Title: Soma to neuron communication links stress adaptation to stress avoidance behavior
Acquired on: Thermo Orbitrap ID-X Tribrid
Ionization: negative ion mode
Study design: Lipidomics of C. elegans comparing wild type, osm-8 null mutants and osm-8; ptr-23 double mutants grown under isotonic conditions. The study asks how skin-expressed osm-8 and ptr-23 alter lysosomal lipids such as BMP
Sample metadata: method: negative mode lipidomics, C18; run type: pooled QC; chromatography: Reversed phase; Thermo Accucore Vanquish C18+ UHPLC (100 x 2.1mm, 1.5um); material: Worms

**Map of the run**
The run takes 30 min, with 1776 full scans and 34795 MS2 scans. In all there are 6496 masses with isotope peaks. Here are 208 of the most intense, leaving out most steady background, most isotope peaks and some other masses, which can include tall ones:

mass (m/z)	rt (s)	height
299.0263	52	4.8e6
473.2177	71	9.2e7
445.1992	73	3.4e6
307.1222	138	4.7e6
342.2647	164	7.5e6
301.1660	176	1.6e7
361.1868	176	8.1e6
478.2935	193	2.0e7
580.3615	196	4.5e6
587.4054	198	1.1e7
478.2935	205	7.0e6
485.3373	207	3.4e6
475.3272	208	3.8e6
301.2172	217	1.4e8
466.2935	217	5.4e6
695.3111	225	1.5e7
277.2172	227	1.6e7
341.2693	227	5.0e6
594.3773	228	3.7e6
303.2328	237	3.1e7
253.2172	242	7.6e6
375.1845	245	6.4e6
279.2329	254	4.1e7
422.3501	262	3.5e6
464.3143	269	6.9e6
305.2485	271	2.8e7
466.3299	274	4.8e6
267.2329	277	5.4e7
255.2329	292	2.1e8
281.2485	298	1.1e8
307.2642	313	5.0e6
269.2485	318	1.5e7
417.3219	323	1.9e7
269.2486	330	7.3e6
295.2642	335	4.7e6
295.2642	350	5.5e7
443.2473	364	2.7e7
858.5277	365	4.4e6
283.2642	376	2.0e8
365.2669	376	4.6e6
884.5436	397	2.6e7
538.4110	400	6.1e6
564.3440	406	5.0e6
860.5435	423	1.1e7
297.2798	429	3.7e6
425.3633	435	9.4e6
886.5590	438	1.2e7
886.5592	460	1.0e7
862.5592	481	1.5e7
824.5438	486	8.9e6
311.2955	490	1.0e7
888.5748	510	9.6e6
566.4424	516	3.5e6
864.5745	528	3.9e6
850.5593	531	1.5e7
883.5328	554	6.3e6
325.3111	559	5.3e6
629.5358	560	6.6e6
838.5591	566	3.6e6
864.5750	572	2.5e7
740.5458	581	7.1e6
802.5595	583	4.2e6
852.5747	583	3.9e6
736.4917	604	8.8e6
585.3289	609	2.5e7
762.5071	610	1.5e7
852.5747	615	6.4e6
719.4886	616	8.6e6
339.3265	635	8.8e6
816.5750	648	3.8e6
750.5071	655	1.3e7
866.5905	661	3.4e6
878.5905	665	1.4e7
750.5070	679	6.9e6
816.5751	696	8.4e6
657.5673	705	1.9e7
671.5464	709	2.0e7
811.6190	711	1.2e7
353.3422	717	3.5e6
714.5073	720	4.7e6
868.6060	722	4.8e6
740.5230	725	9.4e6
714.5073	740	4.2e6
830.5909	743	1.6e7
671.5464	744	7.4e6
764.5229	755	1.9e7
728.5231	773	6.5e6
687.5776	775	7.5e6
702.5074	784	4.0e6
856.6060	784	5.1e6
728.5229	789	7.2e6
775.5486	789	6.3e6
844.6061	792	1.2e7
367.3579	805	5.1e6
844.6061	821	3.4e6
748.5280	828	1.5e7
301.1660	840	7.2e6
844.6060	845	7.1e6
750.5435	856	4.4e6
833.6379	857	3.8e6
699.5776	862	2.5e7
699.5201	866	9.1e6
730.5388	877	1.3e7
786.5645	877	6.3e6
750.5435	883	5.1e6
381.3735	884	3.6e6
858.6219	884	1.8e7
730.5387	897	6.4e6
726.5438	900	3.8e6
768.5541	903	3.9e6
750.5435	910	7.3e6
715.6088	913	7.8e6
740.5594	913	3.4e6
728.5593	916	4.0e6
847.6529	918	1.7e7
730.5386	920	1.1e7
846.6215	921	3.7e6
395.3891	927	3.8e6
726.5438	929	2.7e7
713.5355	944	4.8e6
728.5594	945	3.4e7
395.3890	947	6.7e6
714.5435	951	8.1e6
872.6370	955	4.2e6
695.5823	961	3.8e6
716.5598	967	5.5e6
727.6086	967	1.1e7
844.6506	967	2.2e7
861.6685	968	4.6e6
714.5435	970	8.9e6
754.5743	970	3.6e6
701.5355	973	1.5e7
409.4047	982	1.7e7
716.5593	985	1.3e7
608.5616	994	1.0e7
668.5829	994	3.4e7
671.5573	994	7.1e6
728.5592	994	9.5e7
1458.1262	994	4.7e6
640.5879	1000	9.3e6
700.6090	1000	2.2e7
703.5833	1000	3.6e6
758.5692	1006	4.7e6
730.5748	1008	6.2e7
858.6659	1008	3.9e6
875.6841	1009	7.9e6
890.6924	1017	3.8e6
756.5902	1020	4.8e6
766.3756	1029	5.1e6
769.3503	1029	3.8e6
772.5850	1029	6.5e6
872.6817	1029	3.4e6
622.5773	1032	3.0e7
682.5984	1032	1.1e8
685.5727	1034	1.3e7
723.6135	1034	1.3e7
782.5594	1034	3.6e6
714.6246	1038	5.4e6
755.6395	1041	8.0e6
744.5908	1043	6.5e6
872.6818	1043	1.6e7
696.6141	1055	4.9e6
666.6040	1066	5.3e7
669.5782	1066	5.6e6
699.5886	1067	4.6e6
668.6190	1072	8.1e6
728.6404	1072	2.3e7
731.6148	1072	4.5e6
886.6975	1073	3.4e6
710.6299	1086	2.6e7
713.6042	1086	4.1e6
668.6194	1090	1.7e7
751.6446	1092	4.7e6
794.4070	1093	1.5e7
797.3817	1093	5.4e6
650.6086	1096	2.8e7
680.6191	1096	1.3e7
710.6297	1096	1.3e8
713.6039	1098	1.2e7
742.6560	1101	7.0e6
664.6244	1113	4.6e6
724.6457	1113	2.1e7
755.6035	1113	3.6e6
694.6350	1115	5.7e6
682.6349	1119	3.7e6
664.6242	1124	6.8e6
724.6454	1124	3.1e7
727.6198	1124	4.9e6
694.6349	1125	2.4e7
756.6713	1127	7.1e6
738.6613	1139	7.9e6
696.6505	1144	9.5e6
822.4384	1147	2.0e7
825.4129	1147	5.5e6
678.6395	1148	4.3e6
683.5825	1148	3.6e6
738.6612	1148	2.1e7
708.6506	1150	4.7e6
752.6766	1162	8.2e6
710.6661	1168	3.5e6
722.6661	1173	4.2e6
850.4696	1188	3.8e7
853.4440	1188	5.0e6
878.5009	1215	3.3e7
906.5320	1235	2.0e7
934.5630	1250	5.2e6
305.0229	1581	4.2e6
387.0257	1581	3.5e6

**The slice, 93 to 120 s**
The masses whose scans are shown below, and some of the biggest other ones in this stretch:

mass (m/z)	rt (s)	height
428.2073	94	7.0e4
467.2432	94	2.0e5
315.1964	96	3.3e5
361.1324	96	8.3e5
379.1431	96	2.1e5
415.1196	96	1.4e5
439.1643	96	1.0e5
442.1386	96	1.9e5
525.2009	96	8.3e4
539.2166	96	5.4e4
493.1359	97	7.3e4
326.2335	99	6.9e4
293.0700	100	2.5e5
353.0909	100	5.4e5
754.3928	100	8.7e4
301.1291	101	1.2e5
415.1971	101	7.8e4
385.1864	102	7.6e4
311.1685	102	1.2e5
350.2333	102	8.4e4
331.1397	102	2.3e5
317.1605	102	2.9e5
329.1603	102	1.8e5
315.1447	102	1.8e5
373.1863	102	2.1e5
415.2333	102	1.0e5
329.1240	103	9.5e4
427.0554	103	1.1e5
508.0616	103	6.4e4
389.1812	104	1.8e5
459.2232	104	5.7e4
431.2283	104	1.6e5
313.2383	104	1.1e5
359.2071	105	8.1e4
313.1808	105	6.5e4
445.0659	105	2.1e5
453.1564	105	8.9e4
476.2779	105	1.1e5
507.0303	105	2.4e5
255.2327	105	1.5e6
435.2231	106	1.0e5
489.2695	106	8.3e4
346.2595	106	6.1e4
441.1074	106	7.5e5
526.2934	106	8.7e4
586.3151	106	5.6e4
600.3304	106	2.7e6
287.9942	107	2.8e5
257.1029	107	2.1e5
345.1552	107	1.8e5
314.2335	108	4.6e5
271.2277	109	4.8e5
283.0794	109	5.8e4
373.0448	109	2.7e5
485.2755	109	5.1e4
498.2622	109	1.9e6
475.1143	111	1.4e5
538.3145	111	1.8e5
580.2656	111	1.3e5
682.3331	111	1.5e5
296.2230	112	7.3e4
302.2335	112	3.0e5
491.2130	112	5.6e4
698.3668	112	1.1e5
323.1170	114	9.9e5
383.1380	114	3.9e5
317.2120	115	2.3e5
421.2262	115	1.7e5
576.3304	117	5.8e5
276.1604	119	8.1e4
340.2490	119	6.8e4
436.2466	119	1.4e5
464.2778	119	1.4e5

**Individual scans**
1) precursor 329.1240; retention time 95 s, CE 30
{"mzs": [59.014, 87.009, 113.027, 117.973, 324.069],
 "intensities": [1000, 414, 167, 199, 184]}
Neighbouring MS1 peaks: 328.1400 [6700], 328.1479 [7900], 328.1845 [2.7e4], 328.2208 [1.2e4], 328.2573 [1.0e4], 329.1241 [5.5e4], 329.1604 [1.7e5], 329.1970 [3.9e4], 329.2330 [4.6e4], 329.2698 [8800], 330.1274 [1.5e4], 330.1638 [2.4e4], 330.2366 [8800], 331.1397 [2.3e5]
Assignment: Ion formula C15H21O8-; adduct and structure open.
Assigned peaks: 59.014 C2H3O2-; 87.009 C3H3O3-

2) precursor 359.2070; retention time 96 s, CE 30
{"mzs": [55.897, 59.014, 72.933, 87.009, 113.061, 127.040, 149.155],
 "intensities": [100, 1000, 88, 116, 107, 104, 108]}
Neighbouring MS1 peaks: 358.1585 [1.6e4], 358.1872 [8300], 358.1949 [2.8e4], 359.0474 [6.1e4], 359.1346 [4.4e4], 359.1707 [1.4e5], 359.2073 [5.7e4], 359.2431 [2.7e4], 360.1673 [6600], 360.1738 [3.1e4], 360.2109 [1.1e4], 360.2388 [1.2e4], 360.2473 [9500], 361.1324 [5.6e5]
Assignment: Best ion formula, uncertain: C18H31O7-. The spectrum may be mixed.
Assigned peaks: 59.014 C2H3O2-; 87.009 C3H3O3-; 113.061 C6H9O2-; 127.040 C6H7O3-

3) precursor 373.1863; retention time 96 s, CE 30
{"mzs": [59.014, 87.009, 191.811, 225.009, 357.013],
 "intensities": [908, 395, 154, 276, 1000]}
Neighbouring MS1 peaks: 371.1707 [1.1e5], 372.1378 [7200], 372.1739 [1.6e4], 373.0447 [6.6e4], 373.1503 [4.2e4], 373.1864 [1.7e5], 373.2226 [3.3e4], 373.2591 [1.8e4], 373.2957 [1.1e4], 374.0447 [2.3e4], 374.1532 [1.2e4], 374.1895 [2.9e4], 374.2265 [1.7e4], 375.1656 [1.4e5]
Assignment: Best ion formula, uncertain: C18H29O8-. This scan alone may not settle the call. Much of the strong signal is not assigned to this ion. The spectrum may be mixed.

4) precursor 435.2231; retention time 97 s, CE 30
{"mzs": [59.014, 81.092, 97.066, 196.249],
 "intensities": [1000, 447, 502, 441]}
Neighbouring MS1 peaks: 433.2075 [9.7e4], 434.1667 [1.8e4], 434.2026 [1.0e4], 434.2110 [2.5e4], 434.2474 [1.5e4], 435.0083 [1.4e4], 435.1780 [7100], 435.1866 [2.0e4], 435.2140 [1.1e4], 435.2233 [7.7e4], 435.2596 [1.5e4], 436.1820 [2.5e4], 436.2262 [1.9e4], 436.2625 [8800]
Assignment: Best ion formula, uncertain: C20H35O10-.
Assigned peaks: 59.014 C2H3O2-; 97.066 C6H9O-

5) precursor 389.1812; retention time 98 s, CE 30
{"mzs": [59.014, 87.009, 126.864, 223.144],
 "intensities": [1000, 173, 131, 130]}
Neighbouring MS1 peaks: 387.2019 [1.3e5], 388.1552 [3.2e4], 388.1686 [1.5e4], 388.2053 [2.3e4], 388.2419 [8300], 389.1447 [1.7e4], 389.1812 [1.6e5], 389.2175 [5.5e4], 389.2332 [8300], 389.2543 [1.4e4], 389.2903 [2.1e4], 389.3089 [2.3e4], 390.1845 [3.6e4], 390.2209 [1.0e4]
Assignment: Ion formula C18H29O9-; adduct and structure open.
Assigned peaks: 59.014 C2H3O2-; 87.009 C3H3O3-

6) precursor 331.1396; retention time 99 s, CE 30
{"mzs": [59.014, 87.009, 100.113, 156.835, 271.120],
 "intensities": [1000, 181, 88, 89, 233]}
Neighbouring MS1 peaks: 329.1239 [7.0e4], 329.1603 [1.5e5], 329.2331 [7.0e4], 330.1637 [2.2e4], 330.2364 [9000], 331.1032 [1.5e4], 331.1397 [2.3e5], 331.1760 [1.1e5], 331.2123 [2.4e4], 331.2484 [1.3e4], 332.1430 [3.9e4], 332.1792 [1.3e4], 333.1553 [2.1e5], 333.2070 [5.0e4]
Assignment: Ion formula C15H23O8-; adduct and structure open.
Assigned peaks: 59.014 C2H3O2-; 87.009 C3H3O3-

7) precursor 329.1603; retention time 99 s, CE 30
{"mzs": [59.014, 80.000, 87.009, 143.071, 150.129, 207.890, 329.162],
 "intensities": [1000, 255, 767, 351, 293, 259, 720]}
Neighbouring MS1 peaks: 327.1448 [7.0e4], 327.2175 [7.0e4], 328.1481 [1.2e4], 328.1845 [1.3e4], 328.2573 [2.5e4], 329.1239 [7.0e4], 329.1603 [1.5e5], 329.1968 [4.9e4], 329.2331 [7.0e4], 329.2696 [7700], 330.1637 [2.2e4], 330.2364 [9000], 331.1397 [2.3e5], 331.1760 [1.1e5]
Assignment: Ion formula C16H25O7-; adduct and structure open. This scan alone may not settle the call. The spectrum may be mixed.
Assigned peaks: 59.014 C2H3O2-; 87.009 C3H3O3-; 143.071 C7H11O3- loss of C9H14O4; 329.162 C16H25O7- (precursor)

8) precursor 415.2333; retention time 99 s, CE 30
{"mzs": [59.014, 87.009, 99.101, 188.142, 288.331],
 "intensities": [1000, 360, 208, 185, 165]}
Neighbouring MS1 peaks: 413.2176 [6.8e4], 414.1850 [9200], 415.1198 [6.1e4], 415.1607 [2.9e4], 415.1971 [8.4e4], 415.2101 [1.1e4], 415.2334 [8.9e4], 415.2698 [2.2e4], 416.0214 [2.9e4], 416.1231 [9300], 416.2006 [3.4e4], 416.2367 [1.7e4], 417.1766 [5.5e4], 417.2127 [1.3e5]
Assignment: Ion formula C21H35O8-; adduct and structure open.
Assigned peaks: 59.014 C2H3O2-; 87.009 C3H3O3-

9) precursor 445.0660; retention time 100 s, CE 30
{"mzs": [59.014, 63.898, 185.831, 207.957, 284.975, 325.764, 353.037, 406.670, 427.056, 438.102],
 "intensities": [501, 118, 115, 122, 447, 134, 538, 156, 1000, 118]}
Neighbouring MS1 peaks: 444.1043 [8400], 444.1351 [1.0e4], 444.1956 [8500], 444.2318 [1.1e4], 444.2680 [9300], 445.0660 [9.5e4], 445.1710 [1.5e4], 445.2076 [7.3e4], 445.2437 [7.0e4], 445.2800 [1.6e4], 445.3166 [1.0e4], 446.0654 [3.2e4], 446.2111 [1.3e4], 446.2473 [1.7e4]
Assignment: Reads as metal adduct ion. The spectrum may be mixed.

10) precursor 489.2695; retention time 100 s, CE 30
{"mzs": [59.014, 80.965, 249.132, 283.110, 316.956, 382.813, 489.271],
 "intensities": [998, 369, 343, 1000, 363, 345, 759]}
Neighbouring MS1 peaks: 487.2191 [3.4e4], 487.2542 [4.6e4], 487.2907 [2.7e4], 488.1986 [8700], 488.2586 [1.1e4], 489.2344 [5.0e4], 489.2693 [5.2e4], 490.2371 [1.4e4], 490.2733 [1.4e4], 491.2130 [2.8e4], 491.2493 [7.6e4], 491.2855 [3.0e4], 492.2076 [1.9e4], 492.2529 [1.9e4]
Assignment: Best ion formula, uncertain: C24H41O10-. This ion alone may not settle the call.

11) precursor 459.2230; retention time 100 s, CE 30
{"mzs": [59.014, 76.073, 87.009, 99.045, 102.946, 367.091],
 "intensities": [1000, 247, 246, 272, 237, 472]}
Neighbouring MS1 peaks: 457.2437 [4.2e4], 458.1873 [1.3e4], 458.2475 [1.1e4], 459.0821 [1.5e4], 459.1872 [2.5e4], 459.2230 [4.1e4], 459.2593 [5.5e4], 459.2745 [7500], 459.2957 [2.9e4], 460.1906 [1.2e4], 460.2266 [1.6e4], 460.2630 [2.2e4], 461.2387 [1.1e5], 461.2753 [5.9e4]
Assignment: Best ion formula, uncertain: C22H35O10-. This scan alone may not settle the call. The spectrum may be mixed.
Assigned peaks: 59.014 C2H3O2-; 87.009 C3H3O3-; 99.045 C5H7O2-

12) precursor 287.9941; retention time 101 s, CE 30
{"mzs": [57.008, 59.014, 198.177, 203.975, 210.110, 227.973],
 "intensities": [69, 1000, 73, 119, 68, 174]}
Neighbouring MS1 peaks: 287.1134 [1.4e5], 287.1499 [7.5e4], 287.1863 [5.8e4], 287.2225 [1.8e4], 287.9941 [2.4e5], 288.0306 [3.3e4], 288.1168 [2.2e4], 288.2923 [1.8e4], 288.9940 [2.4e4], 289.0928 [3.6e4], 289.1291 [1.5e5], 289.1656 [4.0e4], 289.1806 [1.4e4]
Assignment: Neutral losses: C2H4O2 to 227.973. Tentative formulas, best first: C8H8N3O5P2-, score 0.41.

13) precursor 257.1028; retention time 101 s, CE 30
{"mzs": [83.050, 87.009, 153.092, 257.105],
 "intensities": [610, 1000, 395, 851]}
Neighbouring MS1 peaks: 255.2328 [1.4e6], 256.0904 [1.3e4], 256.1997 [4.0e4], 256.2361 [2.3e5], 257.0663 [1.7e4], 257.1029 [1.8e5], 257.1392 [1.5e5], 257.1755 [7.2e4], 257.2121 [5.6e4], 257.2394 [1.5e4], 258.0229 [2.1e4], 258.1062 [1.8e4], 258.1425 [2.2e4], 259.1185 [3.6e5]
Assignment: Ion formula C12H17O6-; adduct and structure open.
Assigned peaks: 83.050 C5H7O- loss of C7H10O5; 87.009 C3H3O3- loss of C9H14O3; 153.092 C9H13O2- loss of C3H4O4; 257.105 C12H17O6- (precursor)

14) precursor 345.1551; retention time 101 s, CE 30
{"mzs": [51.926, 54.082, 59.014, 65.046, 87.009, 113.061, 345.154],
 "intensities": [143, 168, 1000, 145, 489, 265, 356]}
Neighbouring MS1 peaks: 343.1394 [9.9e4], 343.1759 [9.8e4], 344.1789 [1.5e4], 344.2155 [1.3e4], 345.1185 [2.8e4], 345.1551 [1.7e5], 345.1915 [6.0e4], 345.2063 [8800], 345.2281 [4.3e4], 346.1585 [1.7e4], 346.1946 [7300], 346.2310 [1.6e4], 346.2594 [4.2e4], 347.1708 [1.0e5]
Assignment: Ion formula C16H25O8-; adduct and structure open.
Assigned peaks: 59.014 C2H3O2-; 87.009 C3H3O3-; 113.061 C6H9O2-; 345.154 C16H25O8- (precursor)

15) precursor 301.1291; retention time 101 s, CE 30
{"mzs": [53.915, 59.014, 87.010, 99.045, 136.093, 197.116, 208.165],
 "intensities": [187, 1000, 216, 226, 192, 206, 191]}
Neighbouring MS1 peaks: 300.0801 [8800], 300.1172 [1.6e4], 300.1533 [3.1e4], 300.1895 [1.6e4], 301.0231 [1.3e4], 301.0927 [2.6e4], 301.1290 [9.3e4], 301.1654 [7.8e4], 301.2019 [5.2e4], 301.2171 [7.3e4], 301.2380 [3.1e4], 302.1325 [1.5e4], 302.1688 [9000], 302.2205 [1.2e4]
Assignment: Best ion formula, uncertain: C14H21O7-. This scan alone may not settle the call. The spectrum may be mixed.
Assigned peaks: 59.014 C2H3O2-; 87.010 C3H3O3-; 99.045 C5H7O2-

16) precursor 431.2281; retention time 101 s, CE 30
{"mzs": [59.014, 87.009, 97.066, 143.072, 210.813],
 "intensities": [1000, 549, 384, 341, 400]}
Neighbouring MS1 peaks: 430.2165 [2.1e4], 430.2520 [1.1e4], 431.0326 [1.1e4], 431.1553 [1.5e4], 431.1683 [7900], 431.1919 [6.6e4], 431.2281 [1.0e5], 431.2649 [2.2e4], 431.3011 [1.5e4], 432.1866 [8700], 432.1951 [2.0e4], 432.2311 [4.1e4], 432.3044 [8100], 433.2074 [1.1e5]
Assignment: Best ion formula, uncertain: C21H35O9-. The spectrum may be mixed.
Assigned peaks: 59.014 C2H3O2-; 87.009 C3H3O3-; 97.066 C6H9O-; 143.072 C7H11O3-

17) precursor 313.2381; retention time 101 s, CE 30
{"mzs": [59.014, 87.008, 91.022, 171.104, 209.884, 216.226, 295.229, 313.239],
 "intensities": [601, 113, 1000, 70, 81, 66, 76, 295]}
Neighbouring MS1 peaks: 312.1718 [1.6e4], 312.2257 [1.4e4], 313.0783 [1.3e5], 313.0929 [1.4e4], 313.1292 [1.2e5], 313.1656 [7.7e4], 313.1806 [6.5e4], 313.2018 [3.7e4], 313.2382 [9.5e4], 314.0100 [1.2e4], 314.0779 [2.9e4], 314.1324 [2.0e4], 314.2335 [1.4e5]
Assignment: Ion formula C18H33O4-; adduct and structure open. This scan alone may not settle the call. The spectrum may be mixed.

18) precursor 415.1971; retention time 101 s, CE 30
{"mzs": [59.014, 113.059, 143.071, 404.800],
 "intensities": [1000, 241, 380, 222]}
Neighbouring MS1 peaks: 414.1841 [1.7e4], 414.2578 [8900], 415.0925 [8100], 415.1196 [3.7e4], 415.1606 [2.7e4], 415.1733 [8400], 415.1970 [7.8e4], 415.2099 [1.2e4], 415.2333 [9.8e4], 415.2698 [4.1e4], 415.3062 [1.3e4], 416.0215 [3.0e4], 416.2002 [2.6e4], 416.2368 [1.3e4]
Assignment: Best ion formula, uncertain: C20H31O9-. This scan alone may not settle the call. The spectrum may be mixed.
Assigned peaks: 59.014 C2H3O2-; 143.071 C7H11O3-

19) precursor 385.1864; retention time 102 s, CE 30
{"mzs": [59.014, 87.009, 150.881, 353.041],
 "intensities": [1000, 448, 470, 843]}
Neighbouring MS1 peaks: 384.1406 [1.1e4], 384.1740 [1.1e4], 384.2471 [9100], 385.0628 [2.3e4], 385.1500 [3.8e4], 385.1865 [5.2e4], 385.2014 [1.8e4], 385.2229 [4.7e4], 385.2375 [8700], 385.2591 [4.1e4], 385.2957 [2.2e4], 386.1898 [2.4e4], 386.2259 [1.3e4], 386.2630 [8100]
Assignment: Best ion formula, uncertain: C19H29O8-. The spectrum may be mixed.
Assigned peaks: 59.014 C2H3O2-; 87.009 C3H3O3-

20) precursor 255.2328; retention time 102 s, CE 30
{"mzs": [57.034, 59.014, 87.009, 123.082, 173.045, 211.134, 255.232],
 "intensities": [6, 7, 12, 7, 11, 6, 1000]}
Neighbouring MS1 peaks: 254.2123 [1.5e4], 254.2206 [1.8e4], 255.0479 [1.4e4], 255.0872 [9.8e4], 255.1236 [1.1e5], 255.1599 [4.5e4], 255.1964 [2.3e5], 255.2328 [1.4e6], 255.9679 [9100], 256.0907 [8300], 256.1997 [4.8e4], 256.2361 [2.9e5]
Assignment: Likely formula C16H32O2 ([M-H]-, ion C16H31O2-).

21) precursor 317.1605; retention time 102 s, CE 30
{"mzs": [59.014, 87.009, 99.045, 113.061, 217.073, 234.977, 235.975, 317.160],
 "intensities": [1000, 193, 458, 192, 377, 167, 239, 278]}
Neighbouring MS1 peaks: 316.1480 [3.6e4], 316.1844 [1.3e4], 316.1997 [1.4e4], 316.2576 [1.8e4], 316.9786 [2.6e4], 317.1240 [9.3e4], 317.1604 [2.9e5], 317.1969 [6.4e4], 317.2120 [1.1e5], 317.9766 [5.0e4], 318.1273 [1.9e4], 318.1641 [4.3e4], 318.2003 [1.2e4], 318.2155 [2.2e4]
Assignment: Best ion formula, uncertain: C15H25O7-. The spectrum may be mixed.
Assigned peaks: 59.014 C2H3O2-; 87.009 C3H3O3-; 99.045 C5H7O2-; 113.061 C6H9O2-; 317.160 C15H25O7- (precursor)

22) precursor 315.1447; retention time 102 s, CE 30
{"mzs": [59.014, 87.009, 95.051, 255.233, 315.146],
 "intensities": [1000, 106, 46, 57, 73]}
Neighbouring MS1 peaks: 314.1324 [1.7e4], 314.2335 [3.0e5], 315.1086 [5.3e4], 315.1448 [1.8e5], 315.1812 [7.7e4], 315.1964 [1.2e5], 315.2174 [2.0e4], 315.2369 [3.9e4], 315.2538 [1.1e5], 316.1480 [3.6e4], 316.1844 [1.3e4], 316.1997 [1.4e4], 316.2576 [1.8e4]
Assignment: Best ion formula, uncertain: C15H23O7-. This scan alone may not settle the call. The spectrum may be mixed.
Assigned peaks: 59.014 C2H3O2-; 87.009 C3H3O3-; 315.146 C15H23O7- (precursor)

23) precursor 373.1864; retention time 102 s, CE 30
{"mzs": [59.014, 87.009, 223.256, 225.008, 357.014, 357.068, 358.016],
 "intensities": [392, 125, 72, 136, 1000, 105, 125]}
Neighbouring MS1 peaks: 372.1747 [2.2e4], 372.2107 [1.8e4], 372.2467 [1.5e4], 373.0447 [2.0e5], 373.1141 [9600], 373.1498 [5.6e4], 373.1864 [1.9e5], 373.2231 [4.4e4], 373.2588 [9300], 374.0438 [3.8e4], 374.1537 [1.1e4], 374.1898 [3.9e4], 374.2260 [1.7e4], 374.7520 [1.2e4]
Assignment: Best ion formula, uncertain: C18H29O8-. This scan alone may not settle the call. Much of the strong signal is not assigned to this ion. The spectrum may be mixed.

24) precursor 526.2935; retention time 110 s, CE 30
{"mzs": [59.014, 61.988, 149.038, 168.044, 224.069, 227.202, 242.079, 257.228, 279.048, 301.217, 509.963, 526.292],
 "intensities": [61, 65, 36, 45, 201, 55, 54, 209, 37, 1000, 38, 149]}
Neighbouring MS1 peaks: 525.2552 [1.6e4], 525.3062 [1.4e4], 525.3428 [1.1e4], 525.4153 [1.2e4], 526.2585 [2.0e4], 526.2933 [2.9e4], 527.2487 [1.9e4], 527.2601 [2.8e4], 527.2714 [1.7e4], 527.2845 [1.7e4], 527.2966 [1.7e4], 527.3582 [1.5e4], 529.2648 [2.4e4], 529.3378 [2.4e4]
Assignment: Ion formula C27H45NO7P-; adduct and structure open.
Assigned peaks: 59.014 C2H3O2-; 168.044 C4H11NO4P-; 224.069 C7H15NO5P-; 227.202 C14H27O2-; 257.228 C19H29-; 301.217 C20H29O2-; 526.292 C27H45NO7P- (precursor)

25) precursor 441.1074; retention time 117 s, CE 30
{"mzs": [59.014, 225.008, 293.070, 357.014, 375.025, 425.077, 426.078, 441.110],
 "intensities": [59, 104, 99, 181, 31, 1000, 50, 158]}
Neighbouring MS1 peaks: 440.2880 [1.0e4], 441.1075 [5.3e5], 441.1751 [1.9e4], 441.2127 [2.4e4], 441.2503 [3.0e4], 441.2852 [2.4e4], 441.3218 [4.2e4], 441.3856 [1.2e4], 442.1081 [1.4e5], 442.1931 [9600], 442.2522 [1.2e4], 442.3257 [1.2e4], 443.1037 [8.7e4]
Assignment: Tentative formulas, best first: C16H25O12S-, score 0.14.

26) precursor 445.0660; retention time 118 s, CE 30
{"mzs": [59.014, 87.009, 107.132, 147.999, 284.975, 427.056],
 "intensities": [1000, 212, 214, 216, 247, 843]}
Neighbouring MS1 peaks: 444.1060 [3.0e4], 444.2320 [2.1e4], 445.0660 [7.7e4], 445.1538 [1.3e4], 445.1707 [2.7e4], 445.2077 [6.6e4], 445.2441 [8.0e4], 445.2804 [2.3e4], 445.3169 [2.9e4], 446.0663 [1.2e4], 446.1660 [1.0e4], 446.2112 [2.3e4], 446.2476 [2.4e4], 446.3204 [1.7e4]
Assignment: Reads as metal adduct ion. The spectrum may be mixed.

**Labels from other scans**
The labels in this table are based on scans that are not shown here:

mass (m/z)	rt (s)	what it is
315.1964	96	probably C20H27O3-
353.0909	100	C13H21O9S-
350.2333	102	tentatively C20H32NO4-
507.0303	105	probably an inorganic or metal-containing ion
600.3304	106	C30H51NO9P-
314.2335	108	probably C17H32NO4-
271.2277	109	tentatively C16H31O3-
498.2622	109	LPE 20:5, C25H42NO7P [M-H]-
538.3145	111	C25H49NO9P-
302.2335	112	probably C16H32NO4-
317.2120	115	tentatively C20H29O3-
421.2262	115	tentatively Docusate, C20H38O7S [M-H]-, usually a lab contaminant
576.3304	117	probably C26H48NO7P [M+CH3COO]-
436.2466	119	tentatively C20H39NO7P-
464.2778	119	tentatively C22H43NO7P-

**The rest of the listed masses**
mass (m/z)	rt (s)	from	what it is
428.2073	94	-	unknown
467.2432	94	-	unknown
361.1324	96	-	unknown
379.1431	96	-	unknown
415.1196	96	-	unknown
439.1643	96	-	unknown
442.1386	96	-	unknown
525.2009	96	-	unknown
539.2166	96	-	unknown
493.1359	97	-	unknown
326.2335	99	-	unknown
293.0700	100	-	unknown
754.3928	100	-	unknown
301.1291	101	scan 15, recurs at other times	tentatively C14H21O7- (the spectrum may be mixed) (perhaps background, or a peak's tail)
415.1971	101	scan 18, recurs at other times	tentatively C20H31O9- (the spectrum may be mixed) (perhaps background, or a peak's tail)
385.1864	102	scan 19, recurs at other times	tentatively C19H29O8- (the spectrum may be mixed) (perhaps background, or a peak's tail)
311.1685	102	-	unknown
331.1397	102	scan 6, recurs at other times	C15H23O8- (perhaps background, or a peak's tail)
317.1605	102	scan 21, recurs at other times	tentatively C15H25O7- (the spectrum may be mixed) (perhaps background, or a peak's tail)
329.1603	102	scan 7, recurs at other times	probably C16H25O7- (the spectrum may be mixed) (perhaps background, or a peak's tail)
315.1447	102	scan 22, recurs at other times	tentatively C15H23O7- (the spectrum may be mixed) (perhaps background, or a peak's tail)
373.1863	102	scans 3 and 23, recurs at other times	tentatively C18H29O8- (the spectrum may be mixed) (perhaps background, or a peak's tail)
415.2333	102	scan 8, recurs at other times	C21H35O8- (perhaps background, or a peak's tail)
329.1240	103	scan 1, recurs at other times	C15H21O8- (perhaps background, or a peak's tail)
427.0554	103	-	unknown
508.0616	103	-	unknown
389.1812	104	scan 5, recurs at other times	C18H29O9- (perhaps background, or a peak's tail)
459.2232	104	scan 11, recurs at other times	tentatively C22H35O10- (the spectrum may be mixed) (perhaps background, or a peak's tail)
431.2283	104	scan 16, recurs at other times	tentatively C21H35O9- (the spectrum may be mixed) (perhaps background, or a peak's tail)
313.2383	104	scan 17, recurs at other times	probably C18H33O4- (the spectrum may be mixed) (perhaps background, or a peak's tail)
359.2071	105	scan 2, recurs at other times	tentatively C18H31O7- (the spectrum may be mixed) (perhaps background, or a peak's tail)
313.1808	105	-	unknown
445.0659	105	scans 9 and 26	probably a metal adduct ion
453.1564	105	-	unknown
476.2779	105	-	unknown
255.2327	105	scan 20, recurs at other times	probably C16H32O2 [M-H]- (perhaps background, or a peak's tail)
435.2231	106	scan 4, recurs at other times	tentatively C20H35O10- (perhaps background, or a peak's tail)
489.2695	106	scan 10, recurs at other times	tentatively C24H41O10- (perhaps background, or a peak's tail)
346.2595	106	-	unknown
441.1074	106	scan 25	unknown
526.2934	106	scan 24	C27H45NO7P-
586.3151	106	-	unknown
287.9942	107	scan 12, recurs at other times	unknown (perhaps background, or a peak's tail)
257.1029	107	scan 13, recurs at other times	C12H17O6- (perhaps background, or a peak's tail)
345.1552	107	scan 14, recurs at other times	C16H25O8- (perhaps background, or a peak's tail)
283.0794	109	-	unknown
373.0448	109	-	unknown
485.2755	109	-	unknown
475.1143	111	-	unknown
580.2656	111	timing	probably [M-H+CH3COONa]- of the molecule that gives 498.2622 (LPE 20:5)
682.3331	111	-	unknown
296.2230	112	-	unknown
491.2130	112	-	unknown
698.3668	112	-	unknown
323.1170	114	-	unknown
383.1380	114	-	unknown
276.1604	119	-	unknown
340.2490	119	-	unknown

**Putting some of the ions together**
- At 109 s, 2 masses probably come from one molecule, LPE 20:5 (C25H42NO7P): 498.2622 [M-H]- and 580.2656 [M-H+CH3COONa]-.